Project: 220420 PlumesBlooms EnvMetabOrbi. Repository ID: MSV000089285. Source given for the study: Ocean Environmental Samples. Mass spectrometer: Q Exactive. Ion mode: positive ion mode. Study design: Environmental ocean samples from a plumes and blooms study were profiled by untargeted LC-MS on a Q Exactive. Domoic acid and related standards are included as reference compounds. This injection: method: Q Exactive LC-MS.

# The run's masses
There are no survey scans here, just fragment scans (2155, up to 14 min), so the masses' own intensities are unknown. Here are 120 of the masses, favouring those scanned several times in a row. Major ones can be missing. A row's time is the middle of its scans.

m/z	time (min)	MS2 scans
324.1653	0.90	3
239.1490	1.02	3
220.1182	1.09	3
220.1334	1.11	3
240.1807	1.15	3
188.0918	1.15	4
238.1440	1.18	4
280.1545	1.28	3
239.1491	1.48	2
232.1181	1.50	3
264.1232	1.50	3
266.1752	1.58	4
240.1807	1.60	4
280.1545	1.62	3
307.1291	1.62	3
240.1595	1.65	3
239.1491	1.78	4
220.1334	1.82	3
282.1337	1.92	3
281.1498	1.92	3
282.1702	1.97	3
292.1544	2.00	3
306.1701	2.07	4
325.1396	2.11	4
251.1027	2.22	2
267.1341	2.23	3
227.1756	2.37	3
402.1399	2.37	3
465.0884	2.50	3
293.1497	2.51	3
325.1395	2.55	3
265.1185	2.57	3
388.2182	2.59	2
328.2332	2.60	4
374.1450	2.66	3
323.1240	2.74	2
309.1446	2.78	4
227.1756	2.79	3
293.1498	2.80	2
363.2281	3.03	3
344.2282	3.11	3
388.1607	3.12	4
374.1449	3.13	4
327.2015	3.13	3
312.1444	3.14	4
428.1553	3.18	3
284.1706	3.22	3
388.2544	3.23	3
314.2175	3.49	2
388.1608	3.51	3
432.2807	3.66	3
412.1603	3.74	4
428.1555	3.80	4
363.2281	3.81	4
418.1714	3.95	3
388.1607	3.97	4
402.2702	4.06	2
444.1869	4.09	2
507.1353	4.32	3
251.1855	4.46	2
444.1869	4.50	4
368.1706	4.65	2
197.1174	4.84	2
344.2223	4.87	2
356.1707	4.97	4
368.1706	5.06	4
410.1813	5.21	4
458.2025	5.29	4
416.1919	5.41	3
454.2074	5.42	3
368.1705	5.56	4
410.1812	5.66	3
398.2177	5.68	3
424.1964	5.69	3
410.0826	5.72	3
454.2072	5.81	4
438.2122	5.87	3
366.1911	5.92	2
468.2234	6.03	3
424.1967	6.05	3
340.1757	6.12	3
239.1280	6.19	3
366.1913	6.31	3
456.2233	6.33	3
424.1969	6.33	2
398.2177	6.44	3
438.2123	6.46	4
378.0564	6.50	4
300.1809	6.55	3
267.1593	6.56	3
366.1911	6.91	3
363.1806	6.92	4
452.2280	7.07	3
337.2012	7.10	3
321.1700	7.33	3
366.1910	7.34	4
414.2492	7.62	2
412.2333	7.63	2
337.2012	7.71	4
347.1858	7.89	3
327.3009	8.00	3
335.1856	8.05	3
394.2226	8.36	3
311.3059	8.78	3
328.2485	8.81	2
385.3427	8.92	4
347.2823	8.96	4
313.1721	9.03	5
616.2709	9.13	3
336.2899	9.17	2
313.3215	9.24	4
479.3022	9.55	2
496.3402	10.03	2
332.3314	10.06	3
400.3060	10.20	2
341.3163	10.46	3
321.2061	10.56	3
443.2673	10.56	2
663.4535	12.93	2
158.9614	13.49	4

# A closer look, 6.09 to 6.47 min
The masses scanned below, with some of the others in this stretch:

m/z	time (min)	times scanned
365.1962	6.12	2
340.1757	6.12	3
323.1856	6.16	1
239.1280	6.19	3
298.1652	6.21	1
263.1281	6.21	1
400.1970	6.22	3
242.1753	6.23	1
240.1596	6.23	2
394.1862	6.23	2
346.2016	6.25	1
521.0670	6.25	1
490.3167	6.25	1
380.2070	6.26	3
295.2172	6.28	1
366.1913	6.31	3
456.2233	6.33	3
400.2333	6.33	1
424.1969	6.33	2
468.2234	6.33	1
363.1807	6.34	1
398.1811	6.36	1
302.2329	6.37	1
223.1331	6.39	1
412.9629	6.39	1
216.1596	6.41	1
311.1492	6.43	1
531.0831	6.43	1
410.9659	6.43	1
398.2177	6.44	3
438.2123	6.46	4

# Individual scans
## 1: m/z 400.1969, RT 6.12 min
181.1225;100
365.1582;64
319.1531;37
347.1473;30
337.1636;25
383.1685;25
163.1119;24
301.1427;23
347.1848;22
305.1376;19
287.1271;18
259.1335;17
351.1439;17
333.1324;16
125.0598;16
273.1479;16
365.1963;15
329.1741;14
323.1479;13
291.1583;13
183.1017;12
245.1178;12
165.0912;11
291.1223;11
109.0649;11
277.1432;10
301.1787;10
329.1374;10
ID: Ion C19H30NO8+, likely [M+NH4]+ of C19H26O8; structure open.

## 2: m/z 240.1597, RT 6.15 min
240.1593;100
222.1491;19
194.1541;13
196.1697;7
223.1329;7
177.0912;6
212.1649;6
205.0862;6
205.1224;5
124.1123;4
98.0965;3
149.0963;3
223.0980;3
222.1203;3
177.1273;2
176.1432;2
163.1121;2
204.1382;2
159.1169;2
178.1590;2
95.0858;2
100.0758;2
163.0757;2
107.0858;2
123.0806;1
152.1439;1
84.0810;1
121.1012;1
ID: The ion is C13H22NO3+. (p = 1.00).
Peak formulas, by exact mass:
  84.0810 C5H10N+
  95.0858 C7H11+
  98.0965 C6H12N+
  100.0758 C5H10NO+
  107.0858 C8H11+
  121.1012 C9H13+
  123.0806 C8H11O+
  124.1123 C8H14N+
  149.0963 C10H13O+ loss of C3H9NO2
  152.1439 C10H18N+ loss of C3H4O3
  159.1169 C12H15+
  163.0757 C10H11O2+
  163.1121 C11H15O+ loss of C2H7NO2
  176.1432 C12H18N+ loss of CH2O2 + H2O
  177.0912 C11H13O2+
  177.1273 C12H17O+ loss of CH5NO2
  178.1590 C12H20N+ loss of CH2O3
  194.1541 C12H20NO+ loss of CH2O2
  196.1697 C12H22NO+ loss of CO2
  204.1382 C13H18NO+ loss of 2 H2O
  205.1224 C13H17O2+ loss of H2O + NH3
  212.1649 C12H22NO2+ loss of CO
  222.1491 C13H20NO2+ loss of H2O
  223.1329 C13H19O3+ loss of NH3
  240.1593 precursor

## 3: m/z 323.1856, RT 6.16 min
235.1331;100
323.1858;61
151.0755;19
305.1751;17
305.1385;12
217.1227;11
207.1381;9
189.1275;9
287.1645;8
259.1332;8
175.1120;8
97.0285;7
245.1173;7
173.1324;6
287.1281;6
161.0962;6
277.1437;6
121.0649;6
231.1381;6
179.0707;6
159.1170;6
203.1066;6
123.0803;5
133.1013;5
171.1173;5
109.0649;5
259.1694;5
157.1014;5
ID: The ion is C18H27O5+. (p = 1.00).
Peak formulas, by exact mass:
  97.0285 C5H5O2+
  109.0649 C7H9O+
  121.0649 C8H9O+
  123.0803 C8H11O+
  133.1013 C10H13+
  151.0755 C9H11O2+
  157.1014 C12H13+
  159.1170 C12H15+
  161.0962 C11H13O+
  171.1173 C13H15+
  173.1324 C13H17+
  175.1120 C12H15O+
  179.0707 C10H11O3+
  189.1275 C13H17O+
  203.1066 C13H15O2+
  207.1381 C13H19O2+
  217.1227 C14H17O2+
  231.1381 C15H19O2+ loss of C3H8O3
  235.1331 C14H19O3+ loss of C4H8O2
  245.1173 C15H17O3+
  259.1332 C16H19O3+
  259.1694 C17H23O2+ loss of CH2O2 + H2O
  277.1437 C16H21O4+ loss of C2H6O
  287.1645 C18H23O3+ loss of 2 H2O
  305.1751 C18H25O4+ loss of H2O
  323.1858 precursor

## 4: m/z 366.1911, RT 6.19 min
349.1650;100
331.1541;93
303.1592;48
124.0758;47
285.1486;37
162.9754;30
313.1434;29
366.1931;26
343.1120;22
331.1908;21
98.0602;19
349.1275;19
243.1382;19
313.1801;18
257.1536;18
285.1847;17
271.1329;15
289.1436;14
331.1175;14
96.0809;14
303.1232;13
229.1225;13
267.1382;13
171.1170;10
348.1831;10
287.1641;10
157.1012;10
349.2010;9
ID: The ion is C19H28NO6+. (p = 1.00).
Peak formulas, by exact mass:
  157.1012 C12H13+
  171.1170 C13H15+
  229.1225 C15H17O2+
  243.1382 C16H19O2+
  257.1536 C17H21O2+
  267.1382 C18H19O2+
  271.1329 C17H19O3+
  285.1486 C18H21O3+
  287.1641 C18H23O3+ loss of CH5NO3
  289.1436 C17H21O4+ loss of C2H7NO2
  303.1232 C17H19O5+
  303.1592 C18H23O4+ loss of CH5NO2
  313.1434 C19H21O4+ loss of 2 H2O + NH3
  331.1541 C19H23O5+ loss of H2O + NH3
  349.1650 C19H25O6+ loss of NH3
  366.1931 precursor

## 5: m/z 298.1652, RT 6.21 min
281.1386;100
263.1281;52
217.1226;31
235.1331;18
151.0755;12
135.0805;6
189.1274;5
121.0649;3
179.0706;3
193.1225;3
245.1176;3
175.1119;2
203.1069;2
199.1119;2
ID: Ion C15H24NO5+, likely [M+NH4]+ of C15H20O5; structure open. (p = 1.00).
Peak formulas, by exact mass:
  135.0805 C9H11O+
  151.0755 C9H11O2+
  189.1274 C13H17O+
  217.1226 C14H17O2+
  235.1331 C14H19O3+ loss of CH5NO2
  263.1281 C15H19O4+ loss of H2O + NH3
  281.1386 C15H21O5+ loss of NH3

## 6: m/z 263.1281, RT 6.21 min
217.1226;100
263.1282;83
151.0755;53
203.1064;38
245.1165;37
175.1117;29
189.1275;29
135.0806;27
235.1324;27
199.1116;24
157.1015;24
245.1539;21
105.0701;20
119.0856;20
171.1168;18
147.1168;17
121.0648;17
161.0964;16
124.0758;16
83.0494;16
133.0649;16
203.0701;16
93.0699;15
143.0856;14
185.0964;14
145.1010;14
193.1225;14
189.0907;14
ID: Elutes with scan 5, and together they fit one molecule, C15H20O5, as [M+NH4]+ there and [M+H-H2O]+ here. Without that clue: Neutral losses: H2O to 245.1165, CH2O2 to 217.1226, C2H4O2 to 203.1064, C2H2O3 to 189.1275. Low-mass fragments fit 171.1168 C13H15+, 157.1015 C12H13+, 151.0755 C9H11O2+, 147.1168 C11H15+, 145.1010 C11H13+, 143.0856 C11H11+, 135.0806 C9H11O+, 124.0758 C7H10NO+, 121.0648 C8H9O+, 119.0856 C9H11+, 105.0701 C8H9+, 93.0699 C7H9+, 83.0494 C5H7O+.

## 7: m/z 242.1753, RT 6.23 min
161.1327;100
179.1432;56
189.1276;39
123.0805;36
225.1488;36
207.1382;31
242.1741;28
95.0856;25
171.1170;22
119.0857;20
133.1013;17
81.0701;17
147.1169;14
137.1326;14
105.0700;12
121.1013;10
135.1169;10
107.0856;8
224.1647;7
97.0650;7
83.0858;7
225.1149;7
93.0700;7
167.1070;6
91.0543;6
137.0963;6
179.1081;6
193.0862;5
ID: The ion is C13H24NO3+. (p = 0.99).
Peak formulas, by exact mass:
  81.0701 C6H9+
  83.0858 C6H11+
  91.0543 C7H7+
  93.0700 C7H9+
  95.0856 C7H11+
  97.0650 C6H9O+
  105.0700 C8H9+
  107.0856 C8H11+
  119.0857 C9H11+
  121.1013 C9H13+
  123.0805 C8H11O+
  133.1013 C10H13+
  135.1169 C10H15+
  137.0963 C9H13O+
  137.1326 C10H17+
  147.1169 C11H15+
  161.1327 C12H17+
  167.1070 C10H15O2+ loss of C3H9NO
  171.1170 C13H15+
  179.1432 C12H19O+ loss of CH5NO2
  189.1276 C13H17O+ loss of 2 H2O + NH3
  207.1382 C13H19O2+ loss of H2O + NH3
  224.1647 C13H22NO2+ loss of H2O
  225.1488 C13H21O3+ loss of NH3
  242.1741 precursor

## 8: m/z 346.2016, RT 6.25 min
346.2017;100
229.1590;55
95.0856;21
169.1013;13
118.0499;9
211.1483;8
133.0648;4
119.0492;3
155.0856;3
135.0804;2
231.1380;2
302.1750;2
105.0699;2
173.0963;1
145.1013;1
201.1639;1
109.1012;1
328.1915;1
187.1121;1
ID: The ion is C20H28NO4+. (p = 1.00).
Peak formulas, by exact mass:
  95.0856 C7H11+
  118.0499 C4H8NO3+
  119.0492 C8H7O+
  133.0648 C9H9O+
  135.0804 C9H11O+
  155.0856 C12H11+
  169.1013 C13H13+
  211.1483 C16H19+
  229.1590 C16H21O+
  231.1380 C15H19O2+
  346.2017 precursor

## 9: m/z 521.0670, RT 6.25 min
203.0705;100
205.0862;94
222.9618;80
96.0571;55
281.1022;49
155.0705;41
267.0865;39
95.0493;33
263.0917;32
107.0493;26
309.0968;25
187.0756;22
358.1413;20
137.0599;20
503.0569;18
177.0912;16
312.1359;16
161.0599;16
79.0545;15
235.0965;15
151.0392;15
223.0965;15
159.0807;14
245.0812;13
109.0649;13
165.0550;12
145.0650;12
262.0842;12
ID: Neutral losses: H2O to 503.0569. Low-mass fragments fit 155.0705 C8H11O3+, 137.0599 C8H9O2+, 109.0649 C7H9O+, 107.0493 C7H7O+, 95.0493 C6H7O+, 79.0545 C6H7+.

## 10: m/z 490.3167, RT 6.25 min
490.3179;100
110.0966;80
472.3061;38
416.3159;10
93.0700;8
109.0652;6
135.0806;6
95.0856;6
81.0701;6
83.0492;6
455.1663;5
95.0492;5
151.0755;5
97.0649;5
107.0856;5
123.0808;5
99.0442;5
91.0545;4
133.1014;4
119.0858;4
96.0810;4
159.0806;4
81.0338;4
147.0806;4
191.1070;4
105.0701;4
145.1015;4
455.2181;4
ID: The ion is C28H44NO6+. (p = 0.97).
Peak formulas, by exact mass:
  81.0338 C5H5O+
  81.0701 C6H9+
  83.0492 C5H7O+
  91.0545 C7H7+
  93.0700 C7H9+
  95.0492 C6H7O+
  95.0856 C7H11+
  96.0810 C6H10N+
  97.0649 C6H9O+
  99.0442 C5H7O2+
  105.0701 C8H9+
  107.0856 C8H11+
  109.0652 C7H9O+
  110.0966 C7H12N+
  119.0858 C9H11+
  123.0808 C8H11O+
  133.1014 C10H13+
  135.0806 C9H11O+
  145.1015 C11H13+
  147.0806 C10H11O+
  151.0755 C9H11O2+
  159.0806 C11H11O+
  191.1070 C12H15O2+
  416.3159 C26H42NO3+ loss of C2H2O3
  472.3061 C28H42NO5+ loss of H2O
  490.3179 precursor

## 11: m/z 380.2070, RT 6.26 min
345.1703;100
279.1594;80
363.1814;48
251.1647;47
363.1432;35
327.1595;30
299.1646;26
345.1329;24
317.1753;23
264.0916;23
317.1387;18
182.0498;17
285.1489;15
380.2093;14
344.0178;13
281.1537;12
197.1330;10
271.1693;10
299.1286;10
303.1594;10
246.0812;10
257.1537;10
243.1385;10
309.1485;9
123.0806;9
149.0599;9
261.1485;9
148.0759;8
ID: Ion C20H30NO6+, likely [M+NH4]+ of C20H26O6; structure open. (p = 0.97).
Peak formulas, by exact mass:
  123.0806 C8H11O+
  149.0599 C9H9O2+
  197.1330 C15H17+
  243.1385 C16H19O2+
  251.1647 C15H23O3+
  257.1537 C17H21O2+
  261.1485 C16H21O3+
  271.1693 C18H23O2+
  279.1594 C16H23O4+
  281.1537 C19H21O2+
  285.1489 C18H21O3+
  299.1286 C18H19O4+
  299.1646 C19H23O3+
  303.1594 C18H23O4+ loss of C2H7NO2
  309.1485 C20H21O3+
  317.1387 C18H21O5+
  317.1753 C19H25O4+ loss of CH5NO2
  327.1595 C20H23O4+ loss of 2 H2O + NH3
  345.1703 C20H25O5+ loss of H2O + NH3
  363.1814 C20H27O6+ loss of NH3
  380.2093 precursor

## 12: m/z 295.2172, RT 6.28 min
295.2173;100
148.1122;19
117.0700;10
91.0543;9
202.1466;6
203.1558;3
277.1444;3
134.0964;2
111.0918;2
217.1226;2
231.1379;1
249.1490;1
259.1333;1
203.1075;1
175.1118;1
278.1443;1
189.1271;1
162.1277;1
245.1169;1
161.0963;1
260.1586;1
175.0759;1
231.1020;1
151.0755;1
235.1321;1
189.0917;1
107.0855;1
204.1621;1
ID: The ion is C20H27N2+. (p = 0.99).
Peak formulas, by exact mass:
  91.0543 C7H7+
  107.0855 C8H11+
  111.0918 C6H11N2+
  117.0700 C9H9+
  134.0964 C9H12N+
  148.1122 C10H14N+
  162.1277 C11H16N+
  202.1466 C13H18N2+•
  295.2173 precursor

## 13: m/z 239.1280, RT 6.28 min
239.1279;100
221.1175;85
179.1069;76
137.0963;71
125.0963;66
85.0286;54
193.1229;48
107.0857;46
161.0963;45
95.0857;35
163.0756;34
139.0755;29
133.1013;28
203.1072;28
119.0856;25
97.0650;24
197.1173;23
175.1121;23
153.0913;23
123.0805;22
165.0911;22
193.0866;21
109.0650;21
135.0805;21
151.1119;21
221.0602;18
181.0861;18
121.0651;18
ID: The ion is C13H19O4+. (p = 1.00).
Peak formulas, by exact mass:
  85.0286 C4H5O2+
  95.0857 C7H11+
  97.0650 C6H9O+
  107.0857 C8H11+
  109.0650 C7H9O+
  119.0856 C9H11+
  121.0651 C8H9O+
  123.0805 C8H11O+
  125.0963 C8H13O+
  133.1013 C10H13+
  135.0805 C9H11O+
  137.0963 C9H13O+
  139.0755 C8H11O2+
  151.1119 C10H15O+ loss of C3H4O3
  153.0913 C9H13O2+ loss of C4H6O2
  161.0963 C11H13O+ loss of C2H6O3
  163.0756 C10H11O2+ loss of C3H8O2
  165.0911 C10H13O2+ loss of C3H6O2
  175.1121 C12H15O+ loss of CH2O2 + H2O
  179.1069 C11H15O2+ loss of C2H4O2
  181.0861 C10H13O3+ loss of C3H6O
  193.0866 C11H13O3+ loss of C2H6O
  193.1229 C12H17O2+ loss of CH2O2
  197.1173 C11H17O3+ loss of C2H2O
  203.1072 C13H15O2+ loss of 2 H2O
  221.1175 C13H17O3+ loss of H2O
  239.1279 precursor

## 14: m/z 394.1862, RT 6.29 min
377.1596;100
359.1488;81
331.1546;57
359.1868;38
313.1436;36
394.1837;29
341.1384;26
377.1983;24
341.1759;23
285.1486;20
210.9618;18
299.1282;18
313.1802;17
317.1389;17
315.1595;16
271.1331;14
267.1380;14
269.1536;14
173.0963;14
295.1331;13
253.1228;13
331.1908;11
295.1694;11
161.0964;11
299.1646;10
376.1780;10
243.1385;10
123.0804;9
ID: The ion is C20H28NO7+. (p = 1.00).
Peak formulas, by exact mass:
  123.0804 C8H11O+
  161.0964 C11H13O+
  173.0963 C12H13O+
  243.1385 C16H19O2+
  253.1228 C17H17O2+
  267.1380 C18H19O2+
  269.1536 C18H21O2+
  271.1331 C17H19O3+
  285.1486 C18H21O3+
  295.1331 C19H19O3+
  299.1282 C18H19O4+
  299.1646 C19H23O3+ loss of CH5NO4
  313.1436 C19H21O4+
  315.1595 C19H23O4+ loss of CH5NO3
  317.1389 C18H21O5+ loss of C2H7NO2
  331.1546 C19H23O5+ loss of CH5NO2
  341.1384 C20H21O5+ loss of 2 H2O + NH3
  359.1488 C20H23O6+ loss of H2O + NH3
  377.1596 C20H25O7+ loss of NH3
  394.1837 precursor

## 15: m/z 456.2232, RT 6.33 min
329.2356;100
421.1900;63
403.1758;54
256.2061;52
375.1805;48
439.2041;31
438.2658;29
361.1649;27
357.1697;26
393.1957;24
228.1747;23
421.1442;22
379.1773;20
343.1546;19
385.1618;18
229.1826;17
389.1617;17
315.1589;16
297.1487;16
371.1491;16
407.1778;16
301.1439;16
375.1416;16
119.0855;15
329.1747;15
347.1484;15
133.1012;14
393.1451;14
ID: The ion is C22H34NO9+. (p = 0.99).
Peak formulas, by exact mass:
  119.0855 C9H11+
  133.1012 C10H13+
  228.1747 C16H22N+
  229.1826 C16H23N+•
  256.2061 C18H26N+
  297.1487 C19H21O3+
  315.1589 C19H23O4+
  329.1747 C20H25O4+
  343.1546 C20H23O5+
  347.1484 C19H23O6+
  357.1697 C21H25O5+
  361.1649 C20H25O6+
  371.1491 C21H23O6+
  375.1805 C21H27O6+
  403.1758 C22H27O7+ loss of 2 H2O + NH3

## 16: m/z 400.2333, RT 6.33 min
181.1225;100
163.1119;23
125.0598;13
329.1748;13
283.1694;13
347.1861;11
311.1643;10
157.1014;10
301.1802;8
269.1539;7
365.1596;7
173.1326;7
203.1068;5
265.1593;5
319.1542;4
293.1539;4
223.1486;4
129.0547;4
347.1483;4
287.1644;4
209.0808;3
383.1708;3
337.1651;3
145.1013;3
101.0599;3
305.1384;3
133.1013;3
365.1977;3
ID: Ion C20H34NO7+, likely [M+NH4]+ of C20H30O7; structure open. This scan alone may not settle the call. (p = 0.88).
Peak formulas, by exact mass:
  125.0598 C7H9O2+
  157.1014 C12H13+
  163.1119 C11H15O+
  173.1326 C13H17+
  181.1225 C11H17O2+
  203.1068 C13H15O2+
  223.1486 C17H19+
  265.1593 C19H21O+
  269.1539 C18H21O2+
  283.1694 C19H23O2+
  301.1802 C19H25O3+
  311.1643 C20H23O3+
  319.1542 C18H23O5+
  329.1748 C20H25O4+
  347.1861 C20H27O5+ loss of 2 H2O + NH3

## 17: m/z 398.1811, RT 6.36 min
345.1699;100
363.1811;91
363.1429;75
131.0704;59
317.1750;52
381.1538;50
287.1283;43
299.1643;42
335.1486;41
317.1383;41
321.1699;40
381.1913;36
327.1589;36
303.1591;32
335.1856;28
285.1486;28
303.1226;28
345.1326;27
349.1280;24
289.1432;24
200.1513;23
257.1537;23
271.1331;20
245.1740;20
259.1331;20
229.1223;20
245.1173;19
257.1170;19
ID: Ion C19H28NO8+, likely [M+NH4]+ of C19H24O8; structure open. (p = 0.95).
Peak formulas, by exact mass:
  131.0704 C6H11O3+
  229.1223 C15H17O2+
  245.1173 C15H17O3+
  257.1170 C16H17O3+
  257.1537 C17H21O2+
  259.1331 C16H19O3+
  271.1331 C17H19O3+
  285.1486 C18H21O3+
  287.1283 C17H19O4+
  289.1432 C17H21O4+
  303.1226 C17H19O5+
  303.1591 C18H23O4+ loss of CH5NO4
  317.1383 C18H21O5+
  321.1699 C18H25O5+ loss of CH3NO3
  335.1486 C18H23O6+ loss of CH5NO2
  345.1326 C19H21O6+ loss of 2 H2O + NH3
  349.1280 C18H21O7+
  381.1538 C19H25O8+ loss of NH3

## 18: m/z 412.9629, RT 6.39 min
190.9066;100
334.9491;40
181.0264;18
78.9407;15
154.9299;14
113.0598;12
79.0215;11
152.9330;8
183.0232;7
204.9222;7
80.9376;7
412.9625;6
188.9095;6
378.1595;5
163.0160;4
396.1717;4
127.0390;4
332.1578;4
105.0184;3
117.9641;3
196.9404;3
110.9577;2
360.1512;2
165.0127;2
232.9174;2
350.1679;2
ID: Reads as inorganic or metal-containing ion. (p = 0.80)

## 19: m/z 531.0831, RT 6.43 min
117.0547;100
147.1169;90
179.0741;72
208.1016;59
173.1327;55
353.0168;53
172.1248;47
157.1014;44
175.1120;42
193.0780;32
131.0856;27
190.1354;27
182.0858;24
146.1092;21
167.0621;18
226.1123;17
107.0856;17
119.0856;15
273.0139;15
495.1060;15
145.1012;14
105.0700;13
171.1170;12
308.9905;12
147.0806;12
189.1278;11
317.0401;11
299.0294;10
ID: Neutral losses: HCl to 495.1060. Low-mass fragments fit 173.1327 C13H17+, 171.1170 C13H15+, 157.1014 C12H13+, 147.1169 C11H15+, 145.1012 C11H13+, 131.0856 C10H11+, 119.0856 C9H11+, 117.0547 C5H9O3+, 107.0856 C8H11+, 105.0700 C8H9+.

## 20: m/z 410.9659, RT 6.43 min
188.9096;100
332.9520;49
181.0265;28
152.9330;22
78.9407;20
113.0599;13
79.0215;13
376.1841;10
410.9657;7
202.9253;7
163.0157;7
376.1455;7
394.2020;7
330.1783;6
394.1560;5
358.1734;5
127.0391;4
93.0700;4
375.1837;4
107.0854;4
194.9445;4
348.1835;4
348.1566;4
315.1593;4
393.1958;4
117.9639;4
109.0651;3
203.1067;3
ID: Reads as inorganic or metal-containing ion. (p = 0.80)

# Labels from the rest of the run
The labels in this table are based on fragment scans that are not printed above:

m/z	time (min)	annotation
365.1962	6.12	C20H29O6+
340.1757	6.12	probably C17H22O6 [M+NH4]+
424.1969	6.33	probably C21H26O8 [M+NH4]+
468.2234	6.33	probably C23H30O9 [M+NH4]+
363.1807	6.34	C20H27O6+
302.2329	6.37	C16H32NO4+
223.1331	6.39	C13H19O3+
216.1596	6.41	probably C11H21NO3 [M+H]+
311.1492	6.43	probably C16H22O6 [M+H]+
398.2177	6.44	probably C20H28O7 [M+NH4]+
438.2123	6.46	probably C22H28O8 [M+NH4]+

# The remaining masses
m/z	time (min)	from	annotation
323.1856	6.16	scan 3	C18H27O5+
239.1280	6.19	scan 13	C13H19O4+
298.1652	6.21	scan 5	probably C15H20O5 [M+NH4]+
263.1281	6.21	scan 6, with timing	probably [M+H-H2O]+ of the molecule that gives 298.1652 (C15H20O5)
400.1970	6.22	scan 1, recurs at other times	probably C19H26O8 [M+NH4]+ (perhaps background, or a peak's tail)
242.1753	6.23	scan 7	C13H24NO3+
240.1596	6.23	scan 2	C13H22NO3+
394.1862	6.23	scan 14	C20H28NO7+
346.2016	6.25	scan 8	C20H28NO4+
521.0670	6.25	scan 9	unassigned
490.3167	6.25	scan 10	C28H44NO6+
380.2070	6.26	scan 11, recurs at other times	probably C20H26O6 [M+NH4]+ (perhaps background, or a peak's tail)
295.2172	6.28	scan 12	C20H27N2+
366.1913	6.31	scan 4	C19H28NO6+
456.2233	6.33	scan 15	C22H34NO9+
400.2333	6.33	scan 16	probably C20H30O7 [M+NH4]+
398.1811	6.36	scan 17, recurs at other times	probably C19H24O8 [M+NH4]+ (perhaps background, or a peak's tail)
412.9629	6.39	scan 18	probably an inorganic or metal-containing ion
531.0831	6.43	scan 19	unassigned
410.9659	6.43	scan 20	probably an inorganic or metal-containing ion

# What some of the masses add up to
- At 6.21 min, 2 masses probably come from one molecule, C15H20O5: 298.1652 [M+NH4]+ and 263.1281 [M+H-H2O]+.